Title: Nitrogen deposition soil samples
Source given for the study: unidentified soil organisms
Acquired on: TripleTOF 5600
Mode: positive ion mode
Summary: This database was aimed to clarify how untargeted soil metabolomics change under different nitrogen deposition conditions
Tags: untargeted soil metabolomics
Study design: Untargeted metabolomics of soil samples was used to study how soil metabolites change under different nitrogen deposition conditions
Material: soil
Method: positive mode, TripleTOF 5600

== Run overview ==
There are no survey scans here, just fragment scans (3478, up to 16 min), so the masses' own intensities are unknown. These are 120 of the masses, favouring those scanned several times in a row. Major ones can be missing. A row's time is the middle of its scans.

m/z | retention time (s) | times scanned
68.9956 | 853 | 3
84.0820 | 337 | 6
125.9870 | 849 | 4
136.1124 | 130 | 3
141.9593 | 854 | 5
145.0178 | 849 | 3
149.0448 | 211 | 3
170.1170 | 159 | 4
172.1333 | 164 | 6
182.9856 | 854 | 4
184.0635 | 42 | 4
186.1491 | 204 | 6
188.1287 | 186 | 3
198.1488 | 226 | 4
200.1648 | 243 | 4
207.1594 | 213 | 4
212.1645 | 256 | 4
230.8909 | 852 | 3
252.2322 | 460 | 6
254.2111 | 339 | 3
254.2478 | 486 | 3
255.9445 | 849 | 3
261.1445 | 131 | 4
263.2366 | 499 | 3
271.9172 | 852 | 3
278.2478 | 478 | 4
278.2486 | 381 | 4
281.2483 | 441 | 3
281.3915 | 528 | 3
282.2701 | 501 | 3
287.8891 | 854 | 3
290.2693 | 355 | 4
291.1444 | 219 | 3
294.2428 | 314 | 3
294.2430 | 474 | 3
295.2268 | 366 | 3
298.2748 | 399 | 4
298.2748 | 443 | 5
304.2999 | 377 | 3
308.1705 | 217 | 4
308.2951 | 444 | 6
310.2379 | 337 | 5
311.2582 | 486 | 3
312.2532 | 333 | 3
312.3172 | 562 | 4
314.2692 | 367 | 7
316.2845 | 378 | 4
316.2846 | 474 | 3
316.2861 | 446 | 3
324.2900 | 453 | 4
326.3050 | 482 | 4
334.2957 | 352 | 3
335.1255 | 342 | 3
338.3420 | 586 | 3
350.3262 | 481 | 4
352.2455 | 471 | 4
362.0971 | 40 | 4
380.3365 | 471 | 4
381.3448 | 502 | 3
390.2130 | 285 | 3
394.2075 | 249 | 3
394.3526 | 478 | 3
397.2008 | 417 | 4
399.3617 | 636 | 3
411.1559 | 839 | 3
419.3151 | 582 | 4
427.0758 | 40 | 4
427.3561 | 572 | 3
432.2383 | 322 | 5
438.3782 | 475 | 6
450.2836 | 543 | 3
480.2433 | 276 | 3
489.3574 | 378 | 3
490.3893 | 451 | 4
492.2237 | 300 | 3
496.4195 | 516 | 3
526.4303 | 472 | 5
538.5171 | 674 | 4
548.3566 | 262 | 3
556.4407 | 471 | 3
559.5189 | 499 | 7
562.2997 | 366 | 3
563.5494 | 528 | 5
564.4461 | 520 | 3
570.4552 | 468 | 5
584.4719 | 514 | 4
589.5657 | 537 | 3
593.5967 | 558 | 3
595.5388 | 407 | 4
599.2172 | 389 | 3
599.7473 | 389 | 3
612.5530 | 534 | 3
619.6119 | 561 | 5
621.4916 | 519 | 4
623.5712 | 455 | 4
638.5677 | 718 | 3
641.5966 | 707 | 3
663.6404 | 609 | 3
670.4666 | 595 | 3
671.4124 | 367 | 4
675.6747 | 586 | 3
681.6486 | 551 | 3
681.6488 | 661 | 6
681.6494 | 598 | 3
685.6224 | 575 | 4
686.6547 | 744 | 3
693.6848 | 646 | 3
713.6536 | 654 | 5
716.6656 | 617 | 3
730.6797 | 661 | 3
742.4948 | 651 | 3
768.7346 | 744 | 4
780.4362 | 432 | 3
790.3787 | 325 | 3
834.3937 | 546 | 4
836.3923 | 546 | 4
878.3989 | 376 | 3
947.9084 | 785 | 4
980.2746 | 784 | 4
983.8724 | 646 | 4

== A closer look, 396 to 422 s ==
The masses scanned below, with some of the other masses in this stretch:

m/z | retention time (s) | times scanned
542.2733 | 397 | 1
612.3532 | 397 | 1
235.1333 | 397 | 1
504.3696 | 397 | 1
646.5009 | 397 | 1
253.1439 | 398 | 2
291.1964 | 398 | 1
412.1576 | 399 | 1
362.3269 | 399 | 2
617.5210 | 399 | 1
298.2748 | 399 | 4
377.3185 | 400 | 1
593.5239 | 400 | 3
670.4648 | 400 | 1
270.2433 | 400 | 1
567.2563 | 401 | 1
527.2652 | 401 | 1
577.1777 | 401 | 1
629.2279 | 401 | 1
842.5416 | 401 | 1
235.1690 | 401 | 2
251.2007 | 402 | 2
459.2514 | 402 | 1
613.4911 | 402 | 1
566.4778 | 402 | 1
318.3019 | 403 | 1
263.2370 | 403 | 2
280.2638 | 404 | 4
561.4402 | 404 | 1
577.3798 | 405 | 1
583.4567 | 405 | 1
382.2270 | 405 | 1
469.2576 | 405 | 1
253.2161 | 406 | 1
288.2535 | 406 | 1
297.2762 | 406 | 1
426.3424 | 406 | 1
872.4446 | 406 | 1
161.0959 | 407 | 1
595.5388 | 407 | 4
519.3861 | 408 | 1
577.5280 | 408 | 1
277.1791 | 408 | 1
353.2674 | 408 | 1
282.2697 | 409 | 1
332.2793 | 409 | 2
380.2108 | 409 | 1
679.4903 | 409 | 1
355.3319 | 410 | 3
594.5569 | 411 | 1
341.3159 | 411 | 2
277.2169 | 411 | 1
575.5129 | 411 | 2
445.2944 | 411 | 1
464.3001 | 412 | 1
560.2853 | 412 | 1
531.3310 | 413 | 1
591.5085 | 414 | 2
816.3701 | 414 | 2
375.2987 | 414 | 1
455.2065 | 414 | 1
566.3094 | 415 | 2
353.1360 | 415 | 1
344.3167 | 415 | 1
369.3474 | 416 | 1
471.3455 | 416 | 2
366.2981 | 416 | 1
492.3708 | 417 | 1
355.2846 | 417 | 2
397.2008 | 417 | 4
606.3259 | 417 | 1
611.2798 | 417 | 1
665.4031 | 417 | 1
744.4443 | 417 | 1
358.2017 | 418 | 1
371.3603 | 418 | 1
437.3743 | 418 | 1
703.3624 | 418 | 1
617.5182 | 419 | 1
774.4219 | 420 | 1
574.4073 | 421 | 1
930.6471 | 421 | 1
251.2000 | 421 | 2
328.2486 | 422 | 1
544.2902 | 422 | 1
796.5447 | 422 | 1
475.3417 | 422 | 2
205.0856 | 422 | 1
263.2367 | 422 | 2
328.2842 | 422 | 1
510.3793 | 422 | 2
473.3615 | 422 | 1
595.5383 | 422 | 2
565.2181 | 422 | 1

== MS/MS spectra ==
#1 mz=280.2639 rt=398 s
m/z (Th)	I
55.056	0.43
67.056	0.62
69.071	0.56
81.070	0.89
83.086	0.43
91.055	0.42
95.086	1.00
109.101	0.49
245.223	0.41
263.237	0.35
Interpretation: Composition C18H34NO+; not identified further. Likely class: Fatty Acyls.

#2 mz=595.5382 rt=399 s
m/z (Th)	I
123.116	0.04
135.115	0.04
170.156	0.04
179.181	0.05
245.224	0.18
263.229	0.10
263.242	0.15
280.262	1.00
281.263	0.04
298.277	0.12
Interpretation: Best ion formula, uncertain: C36H71N2O4+.

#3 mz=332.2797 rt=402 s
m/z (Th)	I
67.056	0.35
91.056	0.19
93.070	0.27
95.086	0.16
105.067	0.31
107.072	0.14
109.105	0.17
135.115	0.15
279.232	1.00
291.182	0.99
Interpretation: Best ion formula, uncertain: C18H38NO4+. This scan alone may not settle the call.

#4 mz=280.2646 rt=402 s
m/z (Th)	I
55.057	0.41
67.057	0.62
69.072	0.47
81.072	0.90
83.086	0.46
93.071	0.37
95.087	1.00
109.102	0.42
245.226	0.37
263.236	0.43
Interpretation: Assigned ions: 263.236 C18H31O+, 95.087 C7H11+, 83.086 C6H11+. Composition C18H34NO+; not identified further. Likely class: Fatty Acyls.

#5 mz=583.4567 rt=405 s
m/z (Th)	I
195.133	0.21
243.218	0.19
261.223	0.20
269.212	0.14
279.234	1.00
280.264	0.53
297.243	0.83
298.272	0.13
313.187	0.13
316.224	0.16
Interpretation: No confident formula. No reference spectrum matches.

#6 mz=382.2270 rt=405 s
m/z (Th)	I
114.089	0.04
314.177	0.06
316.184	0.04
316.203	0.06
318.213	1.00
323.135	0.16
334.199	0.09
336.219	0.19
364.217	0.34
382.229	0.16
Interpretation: Precursor loses H2O to 364.217, CH2O2 to 336.219, CH2O2 + H2O to 318.213. Best ion formula, uncertain: C17H36NO6S+.

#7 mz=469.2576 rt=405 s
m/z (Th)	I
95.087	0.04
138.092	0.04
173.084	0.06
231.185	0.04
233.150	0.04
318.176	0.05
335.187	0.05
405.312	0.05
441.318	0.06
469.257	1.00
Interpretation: Composition C26H38NaO6+; not identified further. This ion alone may not settle the call.

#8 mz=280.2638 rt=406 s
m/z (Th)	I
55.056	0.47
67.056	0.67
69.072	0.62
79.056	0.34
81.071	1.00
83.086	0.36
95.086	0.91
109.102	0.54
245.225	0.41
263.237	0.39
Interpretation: Precursor loses NH3 to 263.237, H2O + NH3 to 245.225. Assigned product ions: 245.225 C18H29+, 109.102 C8H13+, 95.086 C7H11+, 81.071 C6H9+, 69.072 C5H9+, 67.056 C5H7+. Composition C18H34NO+; not identified further. Likely class: Fatty Acyls.

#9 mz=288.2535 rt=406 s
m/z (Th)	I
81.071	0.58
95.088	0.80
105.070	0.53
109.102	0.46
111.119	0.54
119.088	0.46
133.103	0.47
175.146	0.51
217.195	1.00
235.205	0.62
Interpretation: Composition C16H34NO3+; not identified further.

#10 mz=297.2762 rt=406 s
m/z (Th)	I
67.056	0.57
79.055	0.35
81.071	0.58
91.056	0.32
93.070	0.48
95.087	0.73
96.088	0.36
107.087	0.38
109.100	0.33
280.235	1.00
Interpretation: Low-mass fragments fit 95.087 C7H11+, 81.071 C6H9+, 79.055 C6H7+, 67.056 C5H7+. No confident formula. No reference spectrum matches.

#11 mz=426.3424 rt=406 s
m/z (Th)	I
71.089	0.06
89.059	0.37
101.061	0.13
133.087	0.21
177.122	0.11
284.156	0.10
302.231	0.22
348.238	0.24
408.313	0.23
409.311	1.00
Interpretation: Best ion formula, uncertain: C21H48NO7+. This scan alone may not settle the call.

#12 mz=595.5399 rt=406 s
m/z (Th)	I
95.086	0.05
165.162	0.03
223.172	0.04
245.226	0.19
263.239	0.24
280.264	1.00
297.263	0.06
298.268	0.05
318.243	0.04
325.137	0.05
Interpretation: Best ion formula, uncertain: C36H71N2O4+.

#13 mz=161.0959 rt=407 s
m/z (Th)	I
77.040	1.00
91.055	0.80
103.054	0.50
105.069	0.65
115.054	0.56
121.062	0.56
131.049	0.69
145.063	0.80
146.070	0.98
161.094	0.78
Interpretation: Precursor loses C2H6O to 115.054. No confident formula. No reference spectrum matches.

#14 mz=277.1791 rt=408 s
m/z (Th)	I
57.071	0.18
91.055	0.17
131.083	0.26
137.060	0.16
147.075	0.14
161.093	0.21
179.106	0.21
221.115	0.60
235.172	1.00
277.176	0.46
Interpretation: Precursor loses C4H8 to 221.115. Composition C17H25O3+; not identified further. This scan alone may not settle the call.

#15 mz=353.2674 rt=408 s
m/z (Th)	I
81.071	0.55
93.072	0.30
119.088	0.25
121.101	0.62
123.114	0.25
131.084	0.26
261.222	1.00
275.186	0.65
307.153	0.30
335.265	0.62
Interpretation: Peaks explained: 261.222 C18H29O+, 121.101 C9H13+. C21H37O4+; most likely C21H36O4 as [M+H]+. No structure assigned. Likely class: Fatty Acyls.

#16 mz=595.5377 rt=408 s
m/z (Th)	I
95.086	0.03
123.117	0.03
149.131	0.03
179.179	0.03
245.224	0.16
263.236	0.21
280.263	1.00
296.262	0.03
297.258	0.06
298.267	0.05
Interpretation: Best ion formula, uncertain: C36H71N2O4+.

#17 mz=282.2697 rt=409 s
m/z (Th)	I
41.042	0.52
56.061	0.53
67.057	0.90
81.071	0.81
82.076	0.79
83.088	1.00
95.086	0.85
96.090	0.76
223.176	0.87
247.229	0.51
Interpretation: Low-mass fragments fit 81.071 C6H9+. No confident formula. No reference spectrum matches.

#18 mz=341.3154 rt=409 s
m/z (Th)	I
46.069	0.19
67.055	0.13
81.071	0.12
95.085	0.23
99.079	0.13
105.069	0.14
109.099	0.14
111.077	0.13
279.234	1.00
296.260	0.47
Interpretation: Precursor loses C2H7N to 296.260. Best ion formula, uncertain: C20H41N2O2+. This scan alone may not settle the call. Some main peaks are unassigned, so the spectrum may be mixed.

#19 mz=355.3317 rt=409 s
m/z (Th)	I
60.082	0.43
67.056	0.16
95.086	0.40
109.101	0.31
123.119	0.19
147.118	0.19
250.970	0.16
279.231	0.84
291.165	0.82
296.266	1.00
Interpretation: Best ion formula, uncertain: C21H43N2O2+. Some main peaks are unassigned, so the spectrum may be mixed.

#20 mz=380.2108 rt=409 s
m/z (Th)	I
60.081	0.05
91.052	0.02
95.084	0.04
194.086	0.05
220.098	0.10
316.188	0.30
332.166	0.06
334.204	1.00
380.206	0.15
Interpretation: Precursor loses CH2O2 to 334.204. Low-mass fragments fit 60.081 C3H10N+. No confident formula. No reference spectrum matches.

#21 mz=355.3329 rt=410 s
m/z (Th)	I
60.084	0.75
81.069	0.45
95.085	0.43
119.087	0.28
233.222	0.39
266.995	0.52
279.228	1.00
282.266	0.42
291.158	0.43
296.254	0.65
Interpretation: Best ion formula, uncertain: C21H43N2O2+. This scan alone may not settle the call. Some main peaks are unassigned, so the spectrum may be mixed.

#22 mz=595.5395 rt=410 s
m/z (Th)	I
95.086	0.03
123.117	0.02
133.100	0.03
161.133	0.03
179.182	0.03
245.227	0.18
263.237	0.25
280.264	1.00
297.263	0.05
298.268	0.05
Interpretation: Best ion formula, uncertain: C36H71N2O4+.

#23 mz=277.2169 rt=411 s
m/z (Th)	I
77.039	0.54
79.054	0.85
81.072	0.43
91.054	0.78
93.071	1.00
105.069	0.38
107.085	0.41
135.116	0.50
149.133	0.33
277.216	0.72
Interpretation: Peaks explained: 93.071 C7H9+, 91.054 C7H7+, 79.054 C6H7+, 77.039 C6H5+. Tentatively the lipid FA 18:3;O (C18H30O3, [M+H-H2O]+).

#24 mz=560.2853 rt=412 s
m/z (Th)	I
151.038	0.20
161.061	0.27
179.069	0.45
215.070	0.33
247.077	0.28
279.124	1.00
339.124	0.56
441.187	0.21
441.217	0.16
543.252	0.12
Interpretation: Ranked ion formulas (unconfirmed): C30H42NO9+, score 0.18. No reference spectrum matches.

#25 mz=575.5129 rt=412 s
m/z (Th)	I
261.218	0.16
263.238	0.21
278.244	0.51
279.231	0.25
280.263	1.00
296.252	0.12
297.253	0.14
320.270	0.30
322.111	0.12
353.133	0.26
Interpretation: No confident formula. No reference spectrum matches.

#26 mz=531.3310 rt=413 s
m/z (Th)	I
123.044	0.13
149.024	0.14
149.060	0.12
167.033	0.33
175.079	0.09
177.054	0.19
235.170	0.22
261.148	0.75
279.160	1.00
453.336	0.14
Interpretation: Best ion formula, uncertain: C31H47O7+. This scan alone may not settle the call.

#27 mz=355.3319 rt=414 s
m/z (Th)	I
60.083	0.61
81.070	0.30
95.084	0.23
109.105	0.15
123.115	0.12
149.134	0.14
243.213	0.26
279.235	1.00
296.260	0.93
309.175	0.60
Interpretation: Precursor loses C3H9N to 296.260. Peaks explained: 296.260 C18H34NO2+, 149.134 C11H17+, 81.070 C6H9+. Best ion formula, uncertain: C21H43N2O2+. Some main peaks are unassigned, so the spectrum may be mixed.

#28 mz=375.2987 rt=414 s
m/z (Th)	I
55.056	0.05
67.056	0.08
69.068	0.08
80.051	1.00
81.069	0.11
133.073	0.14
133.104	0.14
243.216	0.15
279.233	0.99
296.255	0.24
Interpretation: C23H39N2O2+; most likely C23H38N2O2 as [M+H]+. No structure assigned.

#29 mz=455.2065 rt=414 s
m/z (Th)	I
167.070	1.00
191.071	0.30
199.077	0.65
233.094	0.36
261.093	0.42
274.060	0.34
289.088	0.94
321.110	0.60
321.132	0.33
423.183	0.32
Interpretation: Precursor loses CH4O to 423.183. Best ion formula, uncertain: C26H31O7+. This scan alone may not settle the call.

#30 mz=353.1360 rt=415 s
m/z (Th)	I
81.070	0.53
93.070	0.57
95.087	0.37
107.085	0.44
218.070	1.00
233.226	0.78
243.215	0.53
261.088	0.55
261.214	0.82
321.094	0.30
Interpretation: Low-mass fragments fit 95.087 C7H11+, 93.070 C7H9+, 81.070 C6H9+. No confident formula. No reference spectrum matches.

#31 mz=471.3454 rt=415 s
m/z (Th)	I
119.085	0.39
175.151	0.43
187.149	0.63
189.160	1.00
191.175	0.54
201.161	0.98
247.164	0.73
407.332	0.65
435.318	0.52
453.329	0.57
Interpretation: Precursor loses CH2O2 + H2O to 407.332. Composition C30H47O4+; not identified further. This scan alone may not settle the call.

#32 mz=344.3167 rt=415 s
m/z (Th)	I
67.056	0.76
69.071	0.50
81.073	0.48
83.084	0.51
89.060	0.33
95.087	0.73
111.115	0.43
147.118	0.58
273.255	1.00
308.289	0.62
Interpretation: Best ion formula, uncertain: C20H42NO3+.

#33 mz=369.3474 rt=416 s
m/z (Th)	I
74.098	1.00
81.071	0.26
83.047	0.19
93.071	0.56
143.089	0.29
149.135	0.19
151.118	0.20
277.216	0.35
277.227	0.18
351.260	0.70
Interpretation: Low-mass fragments fit 93.071 C7H9+, 81.071 C6H9+, 74.098 C4H12N+. No confident formula. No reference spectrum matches.

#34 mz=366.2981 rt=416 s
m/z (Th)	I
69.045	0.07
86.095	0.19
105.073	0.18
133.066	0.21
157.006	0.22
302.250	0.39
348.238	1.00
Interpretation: Low-mass fragments fit 86.095 C5H12N+, 69.045 C3H5N2+. Often a marker: 86.095 (leucine or isoleucine immonium); isomers are possible. No confident formula. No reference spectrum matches.

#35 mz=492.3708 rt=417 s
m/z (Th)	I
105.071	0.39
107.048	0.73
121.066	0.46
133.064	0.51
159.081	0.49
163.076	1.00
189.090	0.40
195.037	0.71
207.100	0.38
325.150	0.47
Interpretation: No confident formula. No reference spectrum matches.

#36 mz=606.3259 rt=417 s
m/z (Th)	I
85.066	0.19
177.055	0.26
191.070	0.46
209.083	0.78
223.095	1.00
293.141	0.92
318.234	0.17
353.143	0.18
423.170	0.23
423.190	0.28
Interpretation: Composition C32H48NO10+; not identified further.

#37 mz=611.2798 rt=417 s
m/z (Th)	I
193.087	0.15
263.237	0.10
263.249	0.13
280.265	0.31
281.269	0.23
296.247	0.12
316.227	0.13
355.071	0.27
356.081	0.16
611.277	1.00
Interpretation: Composition C32H44NaO10+; not identified further. This ion alone may not settle the call.

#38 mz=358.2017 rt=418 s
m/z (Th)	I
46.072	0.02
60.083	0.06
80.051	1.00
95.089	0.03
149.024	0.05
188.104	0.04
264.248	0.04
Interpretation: Assigned product ions: 149.024 C8H5O3+, 80.051 C5H6N+. Best ion formula, uncertain: C21H28NO4+.

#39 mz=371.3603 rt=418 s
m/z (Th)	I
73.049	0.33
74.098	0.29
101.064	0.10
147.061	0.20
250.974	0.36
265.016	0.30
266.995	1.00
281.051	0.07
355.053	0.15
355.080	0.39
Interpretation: Low-mass fragments fit 74.098 C4H12N+. No confident formula. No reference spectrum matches.

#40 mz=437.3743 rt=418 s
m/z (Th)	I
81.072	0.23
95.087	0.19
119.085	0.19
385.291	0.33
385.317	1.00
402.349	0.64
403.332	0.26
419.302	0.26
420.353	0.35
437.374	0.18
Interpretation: Low-mass fragments fit 95.087 C7H11+. No confident formula. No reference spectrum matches.

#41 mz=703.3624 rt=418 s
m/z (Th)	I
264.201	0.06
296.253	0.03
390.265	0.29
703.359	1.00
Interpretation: C40H56KO8+; most likely C40H56O8 as [M+K]+. No structure assigned. Likely class: Prenol lipids. This ion alone may not settle the call.

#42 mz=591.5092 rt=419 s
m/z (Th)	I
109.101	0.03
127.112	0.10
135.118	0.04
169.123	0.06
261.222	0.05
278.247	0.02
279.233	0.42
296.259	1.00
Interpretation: The ion at 296.259 would be the monomer if this is a proton-bound dimer. Ranked ion formulas (unconfirmed): C36H67N2O4+, score 0.18. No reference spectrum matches.

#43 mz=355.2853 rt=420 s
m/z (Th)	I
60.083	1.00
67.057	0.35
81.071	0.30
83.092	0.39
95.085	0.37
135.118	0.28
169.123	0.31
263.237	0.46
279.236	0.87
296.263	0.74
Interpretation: Best ion formula, uncertain: C21H39O4+. Some main peaks are unassigned, so the spectrum may be mixed.

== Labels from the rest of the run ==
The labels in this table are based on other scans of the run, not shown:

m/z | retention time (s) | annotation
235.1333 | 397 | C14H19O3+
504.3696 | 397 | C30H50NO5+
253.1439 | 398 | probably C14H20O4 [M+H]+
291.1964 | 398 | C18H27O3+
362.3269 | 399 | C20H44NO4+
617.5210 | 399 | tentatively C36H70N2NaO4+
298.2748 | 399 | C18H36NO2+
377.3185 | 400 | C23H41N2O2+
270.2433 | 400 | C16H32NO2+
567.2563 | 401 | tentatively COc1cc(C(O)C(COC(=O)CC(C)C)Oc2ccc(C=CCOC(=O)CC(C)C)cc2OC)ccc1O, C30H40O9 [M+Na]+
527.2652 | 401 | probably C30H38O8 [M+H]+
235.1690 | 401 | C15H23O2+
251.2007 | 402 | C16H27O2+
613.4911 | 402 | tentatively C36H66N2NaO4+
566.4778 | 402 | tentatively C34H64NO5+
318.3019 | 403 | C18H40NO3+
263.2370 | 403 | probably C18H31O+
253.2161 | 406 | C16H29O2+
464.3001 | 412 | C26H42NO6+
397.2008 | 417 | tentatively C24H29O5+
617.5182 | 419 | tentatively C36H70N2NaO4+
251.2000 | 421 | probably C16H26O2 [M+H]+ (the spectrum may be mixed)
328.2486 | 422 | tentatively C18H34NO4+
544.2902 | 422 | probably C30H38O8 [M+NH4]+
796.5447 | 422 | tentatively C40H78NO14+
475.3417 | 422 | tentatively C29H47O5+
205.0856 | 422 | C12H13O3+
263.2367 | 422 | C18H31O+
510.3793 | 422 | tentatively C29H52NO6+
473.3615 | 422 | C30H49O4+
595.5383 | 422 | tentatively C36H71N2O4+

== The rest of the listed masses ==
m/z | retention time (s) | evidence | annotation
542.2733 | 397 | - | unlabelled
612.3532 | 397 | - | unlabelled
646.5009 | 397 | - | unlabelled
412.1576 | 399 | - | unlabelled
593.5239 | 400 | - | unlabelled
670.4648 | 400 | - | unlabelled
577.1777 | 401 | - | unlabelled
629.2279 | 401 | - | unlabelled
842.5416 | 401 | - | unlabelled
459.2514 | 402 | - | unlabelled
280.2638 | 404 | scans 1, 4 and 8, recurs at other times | C18H34NO+ (perhaps background, or a peak's tail)
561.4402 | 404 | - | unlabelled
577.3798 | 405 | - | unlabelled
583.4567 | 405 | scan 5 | unlabelled
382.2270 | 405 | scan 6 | tentatively C17H36NO6S+
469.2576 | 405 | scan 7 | probably C26H38NaO6+
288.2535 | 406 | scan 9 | C16H34NO3+
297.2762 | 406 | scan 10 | unlabelled
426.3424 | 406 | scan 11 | tentatively C21H48NO7+
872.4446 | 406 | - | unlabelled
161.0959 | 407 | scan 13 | unlabelled
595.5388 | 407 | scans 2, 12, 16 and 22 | tentatively C36H71N2O4+
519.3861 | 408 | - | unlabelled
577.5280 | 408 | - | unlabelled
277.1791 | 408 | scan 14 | probably C17H25O3+
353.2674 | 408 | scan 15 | probably C21H36O4 [M+H]+
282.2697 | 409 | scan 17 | unlabelled
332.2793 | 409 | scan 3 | tentatively C18H38NO4+
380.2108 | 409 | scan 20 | unlabelled
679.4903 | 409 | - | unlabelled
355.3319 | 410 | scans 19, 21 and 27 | tentatively C21H43N2O2+ (the spectrum may be mixed)
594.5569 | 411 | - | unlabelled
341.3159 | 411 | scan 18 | tentatively C20H41N2O2+ (the spectrum may be mixed)
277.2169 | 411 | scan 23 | tentatively FA 18:3;O, C18H30O3 [M+H-H2O]+
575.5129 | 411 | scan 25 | unlabelled
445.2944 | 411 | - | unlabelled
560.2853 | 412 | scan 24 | unlabelled
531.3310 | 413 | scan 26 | tentatively C31H47O7+
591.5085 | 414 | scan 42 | unlabelled
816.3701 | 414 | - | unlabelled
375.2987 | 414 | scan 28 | probably C23H38N2O2 [M+H]+
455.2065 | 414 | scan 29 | tentatively C26H31O7+
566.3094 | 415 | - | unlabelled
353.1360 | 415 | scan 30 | unlabelled
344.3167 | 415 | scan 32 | tentatively C20H42NO3+
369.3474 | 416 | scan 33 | unlabelled
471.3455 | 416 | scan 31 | probably C30H47O4+
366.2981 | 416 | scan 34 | unlabelled
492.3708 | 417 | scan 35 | unlabelled
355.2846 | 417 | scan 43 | tentatively C21H39O4+ (the spectrum may be mixed)
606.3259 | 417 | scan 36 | C32H48NO10+
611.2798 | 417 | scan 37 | probably C32H44NaO10+
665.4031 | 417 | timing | probably [M+H]+ of the molecule that gives 703.3624 (C40H56O8)
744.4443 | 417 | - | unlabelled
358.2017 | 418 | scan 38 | tentatively C21H28NO4+
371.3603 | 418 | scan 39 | unlabelled
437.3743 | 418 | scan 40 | unlabelled
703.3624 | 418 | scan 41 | probably C40H56O8 [M+K]+
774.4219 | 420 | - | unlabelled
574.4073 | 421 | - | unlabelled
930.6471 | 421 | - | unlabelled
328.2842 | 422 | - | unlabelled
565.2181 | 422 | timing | probably [M+K]+ of the molecule that gives 544.2902 (C30H38O8)

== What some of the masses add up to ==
- At 418 s, 2 masses probably come from one molecule, C40H56O8: 703.3624 [M+K]+ and 665.4031 [M+H]+.
- At 422 s, 2 masses probably come from one molecule, C30H38O8: 544.2902 [M+NH4]+ and 565.2181 [M+K]+.